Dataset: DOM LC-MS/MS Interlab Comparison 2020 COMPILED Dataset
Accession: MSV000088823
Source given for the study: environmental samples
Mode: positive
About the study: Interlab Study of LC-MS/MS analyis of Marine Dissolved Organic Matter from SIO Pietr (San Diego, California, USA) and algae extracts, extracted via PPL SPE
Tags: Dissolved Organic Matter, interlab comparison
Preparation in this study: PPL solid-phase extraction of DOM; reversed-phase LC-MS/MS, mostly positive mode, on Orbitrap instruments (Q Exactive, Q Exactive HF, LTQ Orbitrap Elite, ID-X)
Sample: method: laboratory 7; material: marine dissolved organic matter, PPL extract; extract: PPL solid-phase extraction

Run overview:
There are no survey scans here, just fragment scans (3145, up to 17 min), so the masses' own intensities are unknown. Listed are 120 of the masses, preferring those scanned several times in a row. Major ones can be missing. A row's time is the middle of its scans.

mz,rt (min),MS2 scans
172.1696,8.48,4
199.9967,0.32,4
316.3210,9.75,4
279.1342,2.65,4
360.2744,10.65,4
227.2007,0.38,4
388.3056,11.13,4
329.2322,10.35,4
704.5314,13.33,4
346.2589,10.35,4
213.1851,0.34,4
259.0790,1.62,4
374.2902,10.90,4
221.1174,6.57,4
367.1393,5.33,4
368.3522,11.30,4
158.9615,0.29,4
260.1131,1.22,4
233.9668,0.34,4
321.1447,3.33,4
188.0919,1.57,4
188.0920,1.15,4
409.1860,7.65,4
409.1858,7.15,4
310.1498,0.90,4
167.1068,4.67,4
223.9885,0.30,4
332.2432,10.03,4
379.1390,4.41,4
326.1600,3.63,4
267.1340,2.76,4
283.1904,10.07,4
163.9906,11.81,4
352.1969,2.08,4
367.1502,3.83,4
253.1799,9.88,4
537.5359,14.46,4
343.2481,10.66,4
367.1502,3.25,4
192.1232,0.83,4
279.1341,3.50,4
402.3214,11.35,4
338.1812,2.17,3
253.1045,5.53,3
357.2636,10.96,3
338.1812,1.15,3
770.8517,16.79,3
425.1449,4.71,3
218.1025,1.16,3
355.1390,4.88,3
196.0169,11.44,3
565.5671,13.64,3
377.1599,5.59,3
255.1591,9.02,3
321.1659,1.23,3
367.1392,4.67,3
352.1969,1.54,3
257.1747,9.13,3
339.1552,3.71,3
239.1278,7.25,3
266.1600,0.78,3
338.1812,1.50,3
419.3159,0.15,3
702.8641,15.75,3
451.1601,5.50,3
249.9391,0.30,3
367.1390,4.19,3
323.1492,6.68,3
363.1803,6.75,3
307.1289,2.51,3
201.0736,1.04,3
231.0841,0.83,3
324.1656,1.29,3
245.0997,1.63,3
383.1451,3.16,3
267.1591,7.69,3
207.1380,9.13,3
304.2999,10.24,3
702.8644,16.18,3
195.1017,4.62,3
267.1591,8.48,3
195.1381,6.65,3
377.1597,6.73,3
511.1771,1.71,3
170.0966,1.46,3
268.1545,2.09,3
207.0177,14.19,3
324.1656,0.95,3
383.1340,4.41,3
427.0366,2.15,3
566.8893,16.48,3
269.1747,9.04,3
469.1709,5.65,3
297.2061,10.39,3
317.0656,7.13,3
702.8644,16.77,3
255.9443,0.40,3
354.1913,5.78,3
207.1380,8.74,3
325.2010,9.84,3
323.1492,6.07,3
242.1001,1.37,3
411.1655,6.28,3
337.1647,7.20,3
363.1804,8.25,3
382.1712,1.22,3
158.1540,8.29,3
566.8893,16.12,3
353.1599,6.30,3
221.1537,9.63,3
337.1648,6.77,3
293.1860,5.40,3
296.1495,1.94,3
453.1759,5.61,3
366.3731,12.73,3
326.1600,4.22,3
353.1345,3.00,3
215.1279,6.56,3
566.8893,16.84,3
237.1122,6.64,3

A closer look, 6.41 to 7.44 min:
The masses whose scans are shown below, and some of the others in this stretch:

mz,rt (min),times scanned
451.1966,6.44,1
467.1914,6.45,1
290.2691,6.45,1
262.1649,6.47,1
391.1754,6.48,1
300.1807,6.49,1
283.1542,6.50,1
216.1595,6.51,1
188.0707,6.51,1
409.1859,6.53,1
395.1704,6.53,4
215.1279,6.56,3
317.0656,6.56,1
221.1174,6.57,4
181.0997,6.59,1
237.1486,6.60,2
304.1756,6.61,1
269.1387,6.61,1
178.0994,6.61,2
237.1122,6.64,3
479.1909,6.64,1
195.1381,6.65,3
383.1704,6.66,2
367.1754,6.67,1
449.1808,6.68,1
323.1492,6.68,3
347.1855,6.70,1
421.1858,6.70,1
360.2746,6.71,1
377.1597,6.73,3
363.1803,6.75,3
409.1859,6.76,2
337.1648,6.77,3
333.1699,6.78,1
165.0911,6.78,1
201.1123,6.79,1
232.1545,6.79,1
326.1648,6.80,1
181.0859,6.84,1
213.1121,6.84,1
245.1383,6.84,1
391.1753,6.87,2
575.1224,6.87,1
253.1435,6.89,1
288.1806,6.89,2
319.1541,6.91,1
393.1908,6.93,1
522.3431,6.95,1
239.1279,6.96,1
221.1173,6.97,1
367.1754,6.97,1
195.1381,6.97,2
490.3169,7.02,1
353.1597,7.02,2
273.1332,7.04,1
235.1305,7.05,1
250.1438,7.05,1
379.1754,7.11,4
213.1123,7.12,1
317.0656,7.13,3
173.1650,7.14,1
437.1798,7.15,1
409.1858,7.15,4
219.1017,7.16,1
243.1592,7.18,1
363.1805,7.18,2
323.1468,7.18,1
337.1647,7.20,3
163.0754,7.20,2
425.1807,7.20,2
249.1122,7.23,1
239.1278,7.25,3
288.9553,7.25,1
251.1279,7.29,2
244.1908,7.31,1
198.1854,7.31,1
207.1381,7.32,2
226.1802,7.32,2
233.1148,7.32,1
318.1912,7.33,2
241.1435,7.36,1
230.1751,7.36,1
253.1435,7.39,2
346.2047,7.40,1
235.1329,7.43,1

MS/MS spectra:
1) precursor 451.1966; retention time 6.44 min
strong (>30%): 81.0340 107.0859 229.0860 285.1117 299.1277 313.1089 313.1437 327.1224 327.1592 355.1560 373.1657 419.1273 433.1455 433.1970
Best ion formula, uncertain: C23H31O9+. Confidence 0.65.
Assigned peaks:
81.0340 C5H5O+
107.0859 C8H11+
229.0860 C14H13O3+
313.1437 C19H21O4+
327.1592 C20H23O4+
355.1560 C21H23O5+
373.1657 C21H25O6+ (C2H6O3 lost)

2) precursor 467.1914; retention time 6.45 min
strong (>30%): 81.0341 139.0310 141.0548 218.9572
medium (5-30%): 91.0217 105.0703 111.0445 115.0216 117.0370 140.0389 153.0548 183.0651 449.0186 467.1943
C23H31O10+; most likely C23H30O10 as [M+H]+. No structure assigned. A better scan would help confirm this. Confidence 0.81.
Assigned peaks:
81.0341 C5H5O+
105.0703 C8H9+
111.0445 C6H7O2+
141.0548 C7H9O3+
153.0548 C8H9O3+
183.0651 C9H11O4+
467.1943 precursor

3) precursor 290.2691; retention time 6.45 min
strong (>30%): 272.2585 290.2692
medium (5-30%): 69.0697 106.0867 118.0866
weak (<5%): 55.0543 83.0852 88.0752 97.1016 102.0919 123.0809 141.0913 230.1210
Composition C16H36NO3+; not identified further. Confidence 0.99.
Assigned peaks:
55.0543 C4H7+
69.0697 C5H9+
83.0852 C6H11+
88.0752 C4H10NO+
97.1016 C7H13+
102.0919 C5H12NO+
106.0867 C4H12NO2+
118.0866 C5H12NO2+
123.0809 C8H11O+
141.0913 C8H13O2+
272.2585 C16H34NO2+ (H2O lost)
290.2692 precursor

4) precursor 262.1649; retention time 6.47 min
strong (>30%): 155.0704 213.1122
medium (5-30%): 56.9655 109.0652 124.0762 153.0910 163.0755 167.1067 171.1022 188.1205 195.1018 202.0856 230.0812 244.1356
C12H24NO5+; most likely C12H20O5 as [M+NH4]+. No structure assigned.

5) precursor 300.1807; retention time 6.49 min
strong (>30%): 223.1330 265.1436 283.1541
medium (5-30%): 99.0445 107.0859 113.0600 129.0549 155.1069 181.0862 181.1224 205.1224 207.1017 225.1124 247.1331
C15H26NO5+; most likely C15H22O5 as [M+NH4]+. No structure assigned. Confidence 0.98.
Assigned peaks:
99.0445 C5H7O2+
107.0859 C8H11+
113.0600 C6H9O2+
129.0549 C6H9O3+
155.1069 C9H15O2+
181.0862 C10H13O3+
181.1224 C11H17O2+
205.1224 C13H17O2+
207.1017 C12H15O3+
223.1330 C13H19O3+ (C2H7NO2 lost)
225.1124 C12H17O4+ (C3H9NO lost)
247.1331 C15H19O3+ (2 H2O + NH3 lost)
265.1436 C15H21O4+ (H2O + NH3 lost)
283.1541 C15H23O5+ (NH3 lost)

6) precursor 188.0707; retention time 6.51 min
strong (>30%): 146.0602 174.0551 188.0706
Composition C11H10NO2+; not identified further. Confidence 1.00.
Assigned peaks:
146.0602 C9H8NO+ (C2H2O lost)
174.0551 C10H8NO2+ (CH2 lost)
188.0706 precursor

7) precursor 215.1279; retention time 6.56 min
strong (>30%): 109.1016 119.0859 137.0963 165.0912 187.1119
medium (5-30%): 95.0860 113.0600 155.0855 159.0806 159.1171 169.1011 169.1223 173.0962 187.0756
C11H19O4+; most likely C11H18O4 as [M+H]+. No structure assigned. Confidence 0.90.
Assigned peaks:
95.0860 C7H11+
109.1016 C8H13+
113.0600 C6H9O2+
119.0859 C9H11+
137.0963 C9H13O+ (C2H6O3 lost)
165.0912 C10H13O2+
169.1223 C10H17O2+ (CH2O2 lost)

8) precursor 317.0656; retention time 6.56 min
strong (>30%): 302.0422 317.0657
Composition C16H13O7+; not identified further. Confidence 1.00. Likely class: Flavonoids.
Assigned peaks:
302.0422 C15H10O7+•
317.0657 precursor

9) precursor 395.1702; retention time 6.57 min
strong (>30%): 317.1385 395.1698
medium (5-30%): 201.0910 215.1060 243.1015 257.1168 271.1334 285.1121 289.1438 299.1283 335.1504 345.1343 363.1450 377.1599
C20H27O8+; most likely C20H26O8 as [M+H]+. No structure assigned. Confidence 0.93.
Assigned peaks:
201.0910 C13H13O2+
243.1015 C15H15O3+
271.1334 C17H19O3+
285.1121 C17H17O4+
289.1438 C17H21O4+
299.1283 C18H19O4+
317.1385 C18H21O5+ (C2H6O3 lost)
335.1504 C18H23O6+ (C2H4O2 lost)
345.1343 C19H21O6+
363.1450 C19H23O7+ (CH4O lost)
377.1599 C20H25O7+ (H2O lost)
395.1698 precursor

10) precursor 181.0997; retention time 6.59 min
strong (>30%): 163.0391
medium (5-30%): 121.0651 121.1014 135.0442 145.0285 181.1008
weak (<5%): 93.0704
Not annotated.

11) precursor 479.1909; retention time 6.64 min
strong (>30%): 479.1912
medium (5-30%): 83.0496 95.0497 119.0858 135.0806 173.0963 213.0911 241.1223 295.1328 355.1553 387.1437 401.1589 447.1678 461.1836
Best ion formula, uncertain: C24H31O10+. Confidence 0.84.
Assigned peaks:
83.0496 C5H7O+
95.0497 C6H7O+
119.0858 C9H11+
135.0806 C9H11O+
173.0963 C12H13O+
213.0911 C14H13O2+
241.1223 C16H17O2+
355.1553 C21H23O5+
447.1678 C23H27O9+ (CH4O lost)
479.1912 precursor

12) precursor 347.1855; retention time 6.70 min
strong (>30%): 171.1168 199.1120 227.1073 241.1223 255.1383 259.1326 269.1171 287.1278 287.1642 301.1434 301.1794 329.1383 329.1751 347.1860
Composition C20H27O5+; not identified further. Confidence 1.00.
Assigned peaks:
171.1168 C13H15+
199.1120 C14H15O+
227.1073 C15H15O2+
241.1223 C16H17O2+
255.1383 C17H19O2+ (C3H8O3 lost)
287.1278 C17H19O4+ (C3H8O lost)
287.1642 C18H23O3+ (C2H4O2 lost)
329.1751 C20H25O4+ (H2O lost)
347.1860 precursor

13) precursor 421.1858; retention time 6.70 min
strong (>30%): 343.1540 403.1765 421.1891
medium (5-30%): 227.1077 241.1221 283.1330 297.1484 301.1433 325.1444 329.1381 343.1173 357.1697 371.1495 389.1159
C22H29O8+; most likely C22H28O8 as [M+H]+. No structure assigned. Confidence 0.92.
Structure candidates for C22H28O8 [M+H]+, most likely first:
COC1=C(OC)C(=O)C2(C)C(C1)CC1OC(=O)CC3C(CO)=C(OC)C(=O)C2C13C (0.15)
none of these (0.85)
Assigned peaks:
227.1077 C15H15O2+
283.1330 C18H19O3+
325.1444 C20H21O4+
371.1495 C21H23O6+
403.1765 C22H27O7+ (H2O lost)
421.1891 precursor

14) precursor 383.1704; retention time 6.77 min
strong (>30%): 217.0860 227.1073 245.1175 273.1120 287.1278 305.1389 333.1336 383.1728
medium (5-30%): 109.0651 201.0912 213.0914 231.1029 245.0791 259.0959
C19H27O8+; most likely C19H26O8 as [M+H]+. No structure assigned. Confidence 0.90.
Assigned peaks:
109.0651 C7H9O+
201.0912 C13H13O2+
217.0860 C13H13O3+
231.1029 C14H15O3+
245.1175 C15H17O3+
287.1278 C17H19O4+
305.1389 C17H21O5+ (C2H6O3 lost)
333.1336 C18H21O6+
383.1728 precursor

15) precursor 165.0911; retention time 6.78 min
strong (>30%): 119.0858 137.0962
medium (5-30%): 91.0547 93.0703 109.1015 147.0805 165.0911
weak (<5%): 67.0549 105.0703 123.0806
Composition C10H13O2+; not identified further. Confidence 1.00.
Assigned peaks:
67.0549 C5H7+ (C5H6O2 lost)
91.0547 C7H7+ (C3H6O2 lost)
93.0703 C7H9+ (C3H4O2 lost)
105.0703 C8H9+ (C2H4O2 lost)
109.1015 C8H13+ (C2O2 lost)
119.0858 C9H11+ (CH2O2 lost)
123.0806 C8H11O+ (C2H2O lost)
137.0962 C9H13O+ (CO lost)
147.0805 C10H11O+ (H2O lost)
165.0911 precursor

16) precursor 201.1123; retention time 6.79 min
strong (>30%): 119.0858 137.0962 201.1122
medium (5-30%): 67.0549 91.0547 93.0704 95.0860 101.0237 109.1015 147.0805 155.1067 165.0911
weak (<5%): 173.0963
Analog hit: Hydroxysebacic acid | O=C(O)CCCCCCC(O)CC(=O)O | [M+H]+ | delta -18.0106 | -H2O. That gives C10H17O4+. Likely change: water lost: an anhydro form, or an in-source dehydration ion of the same compound. The scaffold is a hypothesis.
Assigned peaks:
67.0549 C5H7+
91.0547 C7H7+
93.0704 C7H9+
95.0860 C7H11+
101.0237 C4H5O3+
109.1015 C8H13+ (C2H4O4 lost)
119.0858 C9H11+
137.0962 C9H13O+ (CH2O2 + H2O lost)
147.0805 C10H11O+ (3 H2O lost)
155.1067 C9H15O2+ (CH2O2 lost)
165.0911 C10H13O2+ (2 H2O lost)
201.1122 precursor

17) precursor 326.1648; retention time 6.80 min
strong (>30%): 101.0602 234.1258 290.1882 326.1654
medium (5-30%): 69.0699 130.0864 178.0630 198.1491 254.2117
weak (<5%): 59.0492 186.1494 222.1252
Precursor loses HCl to 290.1882. By mass alone: 130.0864 C6H12NO2+, 101.0602 C5H9O2+, 69.0699 C5H9+.

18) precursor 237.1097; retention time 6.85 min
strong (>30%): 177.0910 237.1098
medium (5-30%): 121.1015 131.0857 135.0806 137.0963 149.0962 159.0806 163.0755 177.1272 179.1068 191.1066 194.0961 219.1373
C11H18NaO4+; most likely C11H18O4 as [M+Na]+. No structure assigned. Another ion of the same compound would help confirm this. Confidence 0.92.
Assigned peaks:
121.1015 C9H13+
131.0857 C10H11+
135.0806 C9H11O+
137.0963 C9H13O+
149.0962 C10H13O+
159.0806 C11H11O+
163.0755 C10H11O2+
177.0910 C11H13O2+
179.1068 C11H15O2+
237.1098 precursor

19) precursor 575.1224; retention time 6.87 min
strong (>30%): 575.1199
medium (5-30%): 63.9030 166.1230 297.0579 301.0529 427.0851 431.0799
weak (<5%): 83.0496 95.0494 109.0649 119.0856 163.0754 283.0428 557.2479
By mass alone: 166.1230 C10H16NO+, 119.0856 C9H11+, 109.0649 C7H9O+, 95.0494 C6H7O+, 83.0496 C5H7O+.

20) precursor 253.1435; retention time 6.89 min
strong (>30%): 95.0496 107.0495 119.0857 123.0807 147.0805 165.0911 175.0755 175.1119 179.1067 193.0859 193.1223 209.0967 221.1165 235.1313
C14H21O4+; most likely C14H20O4 as [M+H]+. No structure assigned. Confidence 0.84.
Assigned peaks:
95.0496 C6H7O+
107.0495 C7H7O+
119.0857 C9H11+
123.0807 C8H11O+
147.0805 C10H11O+
165.0911 C10H13O2+ (C4H8O2 lost)
175.0755 C11H11O2+
175.1119 C12H15O+ (C2H6O3 lost)
179.1067 C11H15O2+ (C3H6O2 lost)
193.0859 C11H13O3+ (C3H8O lost)
193.1223 C12H17O2+ (C2H4O2 lost)

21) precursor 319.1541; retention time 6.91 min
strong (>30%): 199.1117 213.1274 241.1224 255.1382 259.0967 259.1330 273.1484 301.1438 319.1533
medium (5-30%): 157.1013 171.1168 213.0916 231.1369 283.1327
Composition C18H23O5+; not identified further. Confidence 1.00.
Assigned peaks:
157.1013 C12H13+
171.1168 C13H15+
199.1117 C14H15O+
213.0916 C14H13O2+
213.1274 C15H17O+
241.1224 C16H17O2+ (C2H6O3 lost)
255.1382 C17H19O2+ (CH2O2 + H2O lost)
259.0967 C15H15O4+ (C3H8O lost)
259.1330 C16H19O3+ (C2H4O2 lost)
301.1438 C18H21O4+ (H2O lost)
319.1533 precursor

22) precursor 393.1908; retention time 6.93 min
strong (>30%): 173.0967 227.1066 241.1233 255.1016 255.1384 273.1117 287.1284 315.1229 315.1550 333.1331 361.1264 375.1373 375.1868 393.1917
Composition C21H29O7+; not identified further. Confidence 0.98.
Assigned peaks:
173.0967 C12H13O+
227.1066 C15H15O2+
241.1233 C16H17O2+
255.1384 C17H19O2+
287.1284 C17H19O4+
315.1229 C18H19O5+
393.1917 precursor

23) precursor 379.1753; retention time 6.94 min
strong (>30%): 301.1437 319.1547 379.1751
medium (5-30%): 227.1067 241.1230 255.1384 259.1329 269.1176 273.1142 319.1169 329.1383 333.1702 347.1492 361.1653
C20H27O7+; most likely C20H26O7 as [M+H]+. No structure assigned. Confidence 0.93.
Assigned peaks:
227.1067 C15H15O2+
241.1230 C16H17O2+
255.1384 C17H19O2+
259.1329 C16H19O3+
269.1176 C17H17O3+
301.1437 C18H21O4+ (C2H6O3 lost)
319.1547 C18H23O5+ (C2H4O2 lost)
333.1702 C19H25O5+ (CH2O2 lost)
347.1492 C19H23O6+ (CH4O lost)
361.1653 C20H25O6+ (H2O lost)
379.1751 precursor

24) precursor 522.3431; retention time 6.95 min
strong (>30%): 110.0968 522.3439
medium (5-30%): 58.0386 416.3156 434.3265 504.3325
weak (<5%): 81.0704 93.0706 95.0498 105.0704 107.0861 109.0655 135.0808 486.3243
Composition C29H48NO7+; not identified further. Confidence 0.99.
Assigned peaks:
81.0704 C6H9+
93.0706 C7H9+
95.0498 C6H7O+
105.0704 C8H9+
107.0861 C8H11+
109.0655 C7H9O+
110.0968 C7H12N+
135.0808 C9H11O+
486.3243 C29H44NO5+ (2 H2O lost)
504.3325 C29H46NO6+ (H2O lost)
522.3439 precursor

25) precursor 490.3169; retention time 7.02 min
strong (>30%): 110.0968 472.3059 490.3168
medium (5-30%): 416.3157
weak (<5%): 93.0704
Composition C28H44NO6+; not identified further. Confidence 1.00.
Structure candidates for C28H43NO6 [M+H]+, most likely first:
Borrelidin, CC1CC(C)CC(C)C(O)C(C#N)=CC=CCC(C2CCCC2C(=O)O)OC(=O)CC(O)C(C)C1 (0.14)
none of these (0.86)
Assigned peaks:
93.0704 C7H9+
110.0968 C7H12N+
490.3168 precursor

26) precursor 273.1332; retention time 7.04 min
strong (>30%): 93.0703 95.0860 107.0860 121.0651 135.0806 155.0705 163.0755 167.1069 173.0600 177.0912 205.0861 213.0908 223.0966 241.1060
C13H21O6+; most likely C13H20O6 as [M+H]+. No structure assigned. Confidence 0.94.
Assigned peaks:
93.0703 C7H9+
95.0860 C7H11+
107.0860 C8H11+
121.0651 C8H9O+
135.0806 C9H11O+
155.0705 C8H11O3+
163.0755 C10H11O2+
167.1069 C10H15O2+
173.0600 C11H9O2+
177.0912 C11H13O2+
205.0861 C12H13O3+
223.0966 C12H15O4+

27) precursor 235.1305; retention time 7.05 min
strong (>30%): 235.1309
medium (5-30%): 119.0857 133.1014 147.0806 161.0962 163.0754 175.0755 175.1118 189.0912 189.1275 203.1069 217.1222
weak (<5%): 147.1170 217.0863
C12H20NaO3+; most likely C12H20O3 as [M+Na]+. No structure assigned. Another ion of the same compound would help confirm this. Confidence 0.81.
Assigned peaks:
119.0857 C9H11+
133.1014 C10H13+
147.0806 C10H11O+
147.1170 C11H15+
161.0962 C11H13O+
175.1118 C12H15O+
235.1309 precursor

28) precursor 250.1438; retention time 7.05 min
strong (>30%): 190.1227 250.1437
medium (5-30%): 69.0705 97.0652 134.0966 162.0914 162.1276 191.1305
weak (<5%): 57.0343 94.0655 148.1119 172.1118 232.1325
Composition C14H20NO3+; not identified further. Confidence 1.00.
Assigned peaks:
57.0343 C3H5O+
69.0705 C5H9+
94.0655 C6H8N+
97.0652 C6H9O+
134.0966 C9H12N+
148.1119 C10H14N+
162.0914 C10H12NO+ (C4H8O2 lost)
162.1276 C11H16N+ (C3H4O3 lost)
172.1118 C12H14N+ (C2H6O3 lost)
190.1227 C12H16NO+ (C2H4O2 lost)
191.1305 C12H17NO+•
250.1437 precursor

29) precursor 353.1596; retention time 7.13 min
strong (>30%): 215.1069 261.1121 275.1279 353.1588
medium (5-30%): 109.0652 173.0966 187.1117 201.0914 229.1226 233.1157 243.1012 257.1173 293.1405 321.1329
C18H25O7+; most likely C18H24O7 as [M+H]+. No structure assigned. Confidence 0.87.
Assigned peaks:
109.0652 C7H9O+
173.0966 C12H13O+
187.1117 C13H15O+
201.0914 C13H13O2+
215.1069 C14H15O2+
229.1226 C15H17O2+
257.1173 C16H17O3+
261.1121 C15H17O4+ (C3H8O3 lost)
275.1279 C16H19O4+ (C2H6O3 lost)
353.1588 precursor

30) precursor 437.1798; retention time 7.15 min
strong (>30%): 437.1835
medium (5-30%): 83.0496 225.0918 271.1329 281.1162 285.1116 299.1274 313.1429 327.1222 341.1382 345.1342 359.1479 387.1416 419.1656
Composition C22H29O9+; not identified further. A better scan would help confirm this.

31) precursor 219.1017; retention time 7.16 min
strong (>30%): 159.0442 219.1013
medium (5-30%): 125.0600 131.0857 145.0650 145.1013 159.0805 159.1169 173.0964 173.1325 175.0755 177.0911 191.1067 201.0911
Composition C13H15O3+; not identified further. Confidence 1.00.
Assigned peaks:
125.0600 C7H9O2+ (C6H6O lost)
131.0857 C10H11+ (C3H4O3 lost)
145.0650 C10H9O+ (C3H6O2 lost)
145.1013 C11H13+ (C2H2O3 lost)
159.0442 C10H7O2+ (C3H8O lost)
159.0805 C11H11O+ (C2H4O2 lost)
173.0964 C12H13O+ (CH2O2 lost)
175.0755 C11H11O2+ (C2H4O lost)
177.0911 C11H13O2+ (C2H2O lost)
191.1067 C12H15O2+ (CO lost)
201.0911 C13H13O2+ (H2O lost)
219.1013 precursor

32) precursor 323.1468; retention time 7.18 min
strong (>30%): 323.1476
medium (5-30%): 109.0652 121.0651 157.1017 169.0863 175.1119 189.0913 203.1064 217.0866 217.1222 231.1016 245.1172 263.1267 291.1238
Composition C15H24NaO6+; not identified further. Another ion of the same compound would help confirm this. Confidence 0.96.
Assigned peaks:
109.0652 C7H9O+
121.0651 C8H9O+
157.1017 C12H13+
169.0863 C9H13O3+
175.1119 C12H15O+
189.0913 C12H13O2+
203.1064 C13H15O2+
217.0866 C13H13O3+
217.1222 C14H17O2+
231.1016 C14H15O3+
245.1172 C15H17O3+
263.1267 C13H20NaO4+ (C2H4O2 lost)
323.1476 precursor

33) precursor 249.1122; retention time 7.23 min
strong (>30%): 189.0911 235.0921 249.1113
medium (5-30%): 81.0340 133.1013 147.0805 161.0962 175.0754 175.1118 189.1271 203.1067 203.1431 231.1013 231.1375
Precursor loses H2O to 231.1013, CH2O2 to 203.1067, C2H4O2 to 189.0911, C2H2O3 to 175.1118. By mass alone: 161.0962 C11H13O+, 147.0805 C10H11O+, 133.1013 C10H13+, 81.0340 C5H5O+.

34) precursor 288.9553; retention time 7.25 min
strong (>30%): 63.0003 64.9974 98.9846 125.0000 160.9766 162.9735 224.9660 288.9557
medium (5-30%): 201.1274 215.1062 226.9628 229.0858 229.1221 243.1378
Unassigned.

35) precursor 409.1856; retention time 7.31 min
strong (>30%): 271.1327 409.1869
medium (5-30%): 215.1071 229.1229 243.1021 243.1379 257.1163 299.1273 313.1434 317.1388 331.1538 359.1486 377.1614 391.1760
C21H29O8+; most likely C21H28O8 as [M+H]+. No structure assigned. Confidence 0.95.
Assigned peaks:
215.1071 C14H15O2+
229.1229 C15H17O2+
243.1021 C15H15O3+
243.1379 C16H19O2+
317.1388 C18H21O5+ (C3H8O3 lost)
377.1614 C20H25O7+ (CH4O lost)
391.1760 C21H27O7+ (H2O lost)
409.1869 precursor

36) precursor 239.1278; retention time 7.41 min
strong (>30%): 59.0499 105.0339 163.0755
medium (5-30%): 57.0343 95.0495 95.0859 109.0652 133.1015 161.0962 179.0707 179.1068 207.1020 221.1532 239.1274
C13H19O4+; most likely C13H18O4 as [M+H]+. No structure assigned. Confidence 0.89. Likely class: Benzene and substituted derivatives.
Assigned peaks:
57.0343 C3H5O+
59.0499 C3H7O+
95.0495 C6H7O+
95.0859 C7H11+
105.0339 C7H5O+
109.0652 C7H9O+
133.1015 C10H13+
161.0962 C11H13O+ (C2H6O3 lost)
163.0755 C10H11O2+ (C3H8O2 lost)
179.0707 C10H11O3+ (C3H8O lost)
179.1068 C11H15O2+ (C2H4O2 lost)
207.1020 C12H15O3+ (CH4O lost)
239.1274 precursor

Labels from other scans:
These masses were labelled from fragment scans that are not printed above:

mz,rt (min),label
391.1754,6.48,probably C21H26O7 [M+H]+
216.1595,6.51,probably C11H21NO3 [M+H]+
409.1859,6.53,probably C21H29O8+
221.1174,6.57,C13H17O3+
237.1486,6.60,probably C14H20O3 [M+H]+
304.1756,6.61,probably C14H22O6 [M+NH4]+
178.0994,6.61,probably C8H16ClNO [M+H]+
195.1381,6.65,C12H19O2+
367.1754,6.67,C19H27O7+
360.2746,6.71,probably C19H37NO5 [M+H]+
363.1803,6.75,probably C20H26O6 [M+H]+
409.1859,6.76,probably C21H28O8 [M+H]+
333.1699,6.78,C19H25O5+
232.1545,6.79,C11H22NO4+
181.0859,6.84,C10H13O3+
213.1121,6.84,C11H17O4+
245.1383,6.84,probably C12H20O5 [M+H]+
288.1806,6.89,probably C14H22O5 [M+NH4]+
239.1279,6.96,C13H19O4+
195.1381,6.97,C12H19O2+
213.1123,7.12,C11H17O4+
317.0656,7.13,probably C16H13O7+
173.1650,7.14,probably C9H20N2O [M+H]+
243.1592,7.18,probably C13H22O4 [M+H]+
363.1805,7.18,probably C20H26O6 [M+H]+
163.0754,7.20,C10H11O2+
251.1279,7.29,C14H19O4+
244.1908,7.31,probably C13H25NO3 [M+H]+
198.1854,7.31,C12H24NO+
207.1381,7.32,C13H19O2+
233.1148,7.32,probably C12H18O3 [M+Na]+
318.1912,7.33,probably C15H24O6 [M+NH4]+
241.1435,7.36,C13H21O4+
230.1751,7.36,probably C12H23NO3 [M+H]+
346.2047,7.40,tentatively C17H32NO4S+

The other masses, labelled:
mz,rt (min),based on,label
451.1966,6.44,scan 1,tentatively C23H31O9+
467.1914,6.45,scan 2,probably C23H30O10 [M+H]+
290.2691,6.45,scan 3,C16H36NO3+
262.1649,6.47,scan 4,probably C12H20O5 [M+NH4]+
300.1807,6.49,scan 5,probably C15H22O5 [M+NH4]+
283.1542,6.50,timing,probably [M+H]+ of the molecule that gives 300.1807 (C15H22O5)
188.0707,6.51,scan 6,C11H10NO2+
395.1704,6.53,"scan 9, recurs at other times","probably C20H26O8 [M+H]+ (perhaps background, or a peak's tail)"
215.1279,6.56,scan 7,probably C11H18O4 [M+H]+
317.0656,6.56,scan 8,C16H13O7+
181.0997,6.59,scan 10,unknown
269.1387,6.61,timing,probably [M+H-H2O]+ of the molecule that gives 304.1756 (C14H22O6)
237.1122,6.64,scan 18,probably C11H18O4 [M+Na]+
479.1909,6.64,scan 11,tentatively C24H31O10+
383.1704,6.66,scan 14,probably C19H26O8 [M+H]+
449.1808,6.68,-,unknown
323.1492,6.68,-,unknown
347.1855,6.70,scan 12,C20H27O5+
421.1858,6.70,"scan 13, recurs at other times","probably C22H28O8 [M+H]+ (perhaps background, or a peak's tail)"
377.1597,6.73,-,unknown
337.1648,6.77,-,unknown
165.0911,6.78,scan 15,C10H13O2+
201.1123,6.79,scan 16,C10H17O4+
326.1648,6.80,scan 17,unknown
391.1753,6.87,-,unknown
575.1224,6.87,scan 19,unknown
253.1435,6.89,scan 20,probably C14H20O4 [M+H]+
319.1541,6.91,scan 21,C18H23O5+
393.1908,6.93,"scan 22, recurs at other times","C21H29O7+ (perhaps background, or a peak's tail)"
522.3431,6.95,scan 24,C29H48NO7+
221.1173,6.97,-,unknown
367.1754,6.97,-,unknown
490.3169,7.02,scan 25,C28H44NO6+
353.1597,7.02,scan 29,probably C18H24O7 [M+H]+
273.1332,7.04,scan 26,probably C13H20O6 [M+H]+
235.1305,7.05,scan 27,probably C12H20O3 [M+Na]+
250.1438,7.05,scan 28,C14H20NO3+
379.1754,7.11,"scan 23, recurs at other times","probably C20H26O7 [M+H]+ (perhaps background, or a peak's tail)"
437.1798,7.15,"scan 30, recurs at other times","probably C22H29O9+ (perhaps background, or a peak's tail)"
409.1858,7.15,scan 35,probably C21H28O8 [M+H]+
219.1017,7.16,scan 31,C13H15O3+
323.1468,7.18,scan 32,probably C15H24NaO6+
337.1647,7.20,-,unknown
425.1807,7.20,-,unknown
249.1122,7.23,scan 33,unknown
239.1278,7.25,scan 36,probably C13H18O4 [M+H]+
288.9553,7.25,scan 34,unknown
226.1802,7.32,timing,probably [M+H-H2O]+ of the molecule that gives 244.1908 (C13H25NO3)
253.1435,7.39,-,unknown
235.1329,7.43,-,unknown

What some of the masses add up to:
- At 6.49 min, 2 masses probably come from one molecule, C15H22O5: 300.1807 [M+NH4]+ and 283.1542 [M+H]+.
- At 6.61 min, 2 masses probably come from one molecule, C14H22O6: 304.1756 [M+NH4]+ and 269.1387 [M+H-H2O]+.
- At 7.31 min, 2 masses probably come from one molecule, C13H25NO3: 244.1908 [M+H]+ and 226.1802 [M+H-H2O]+.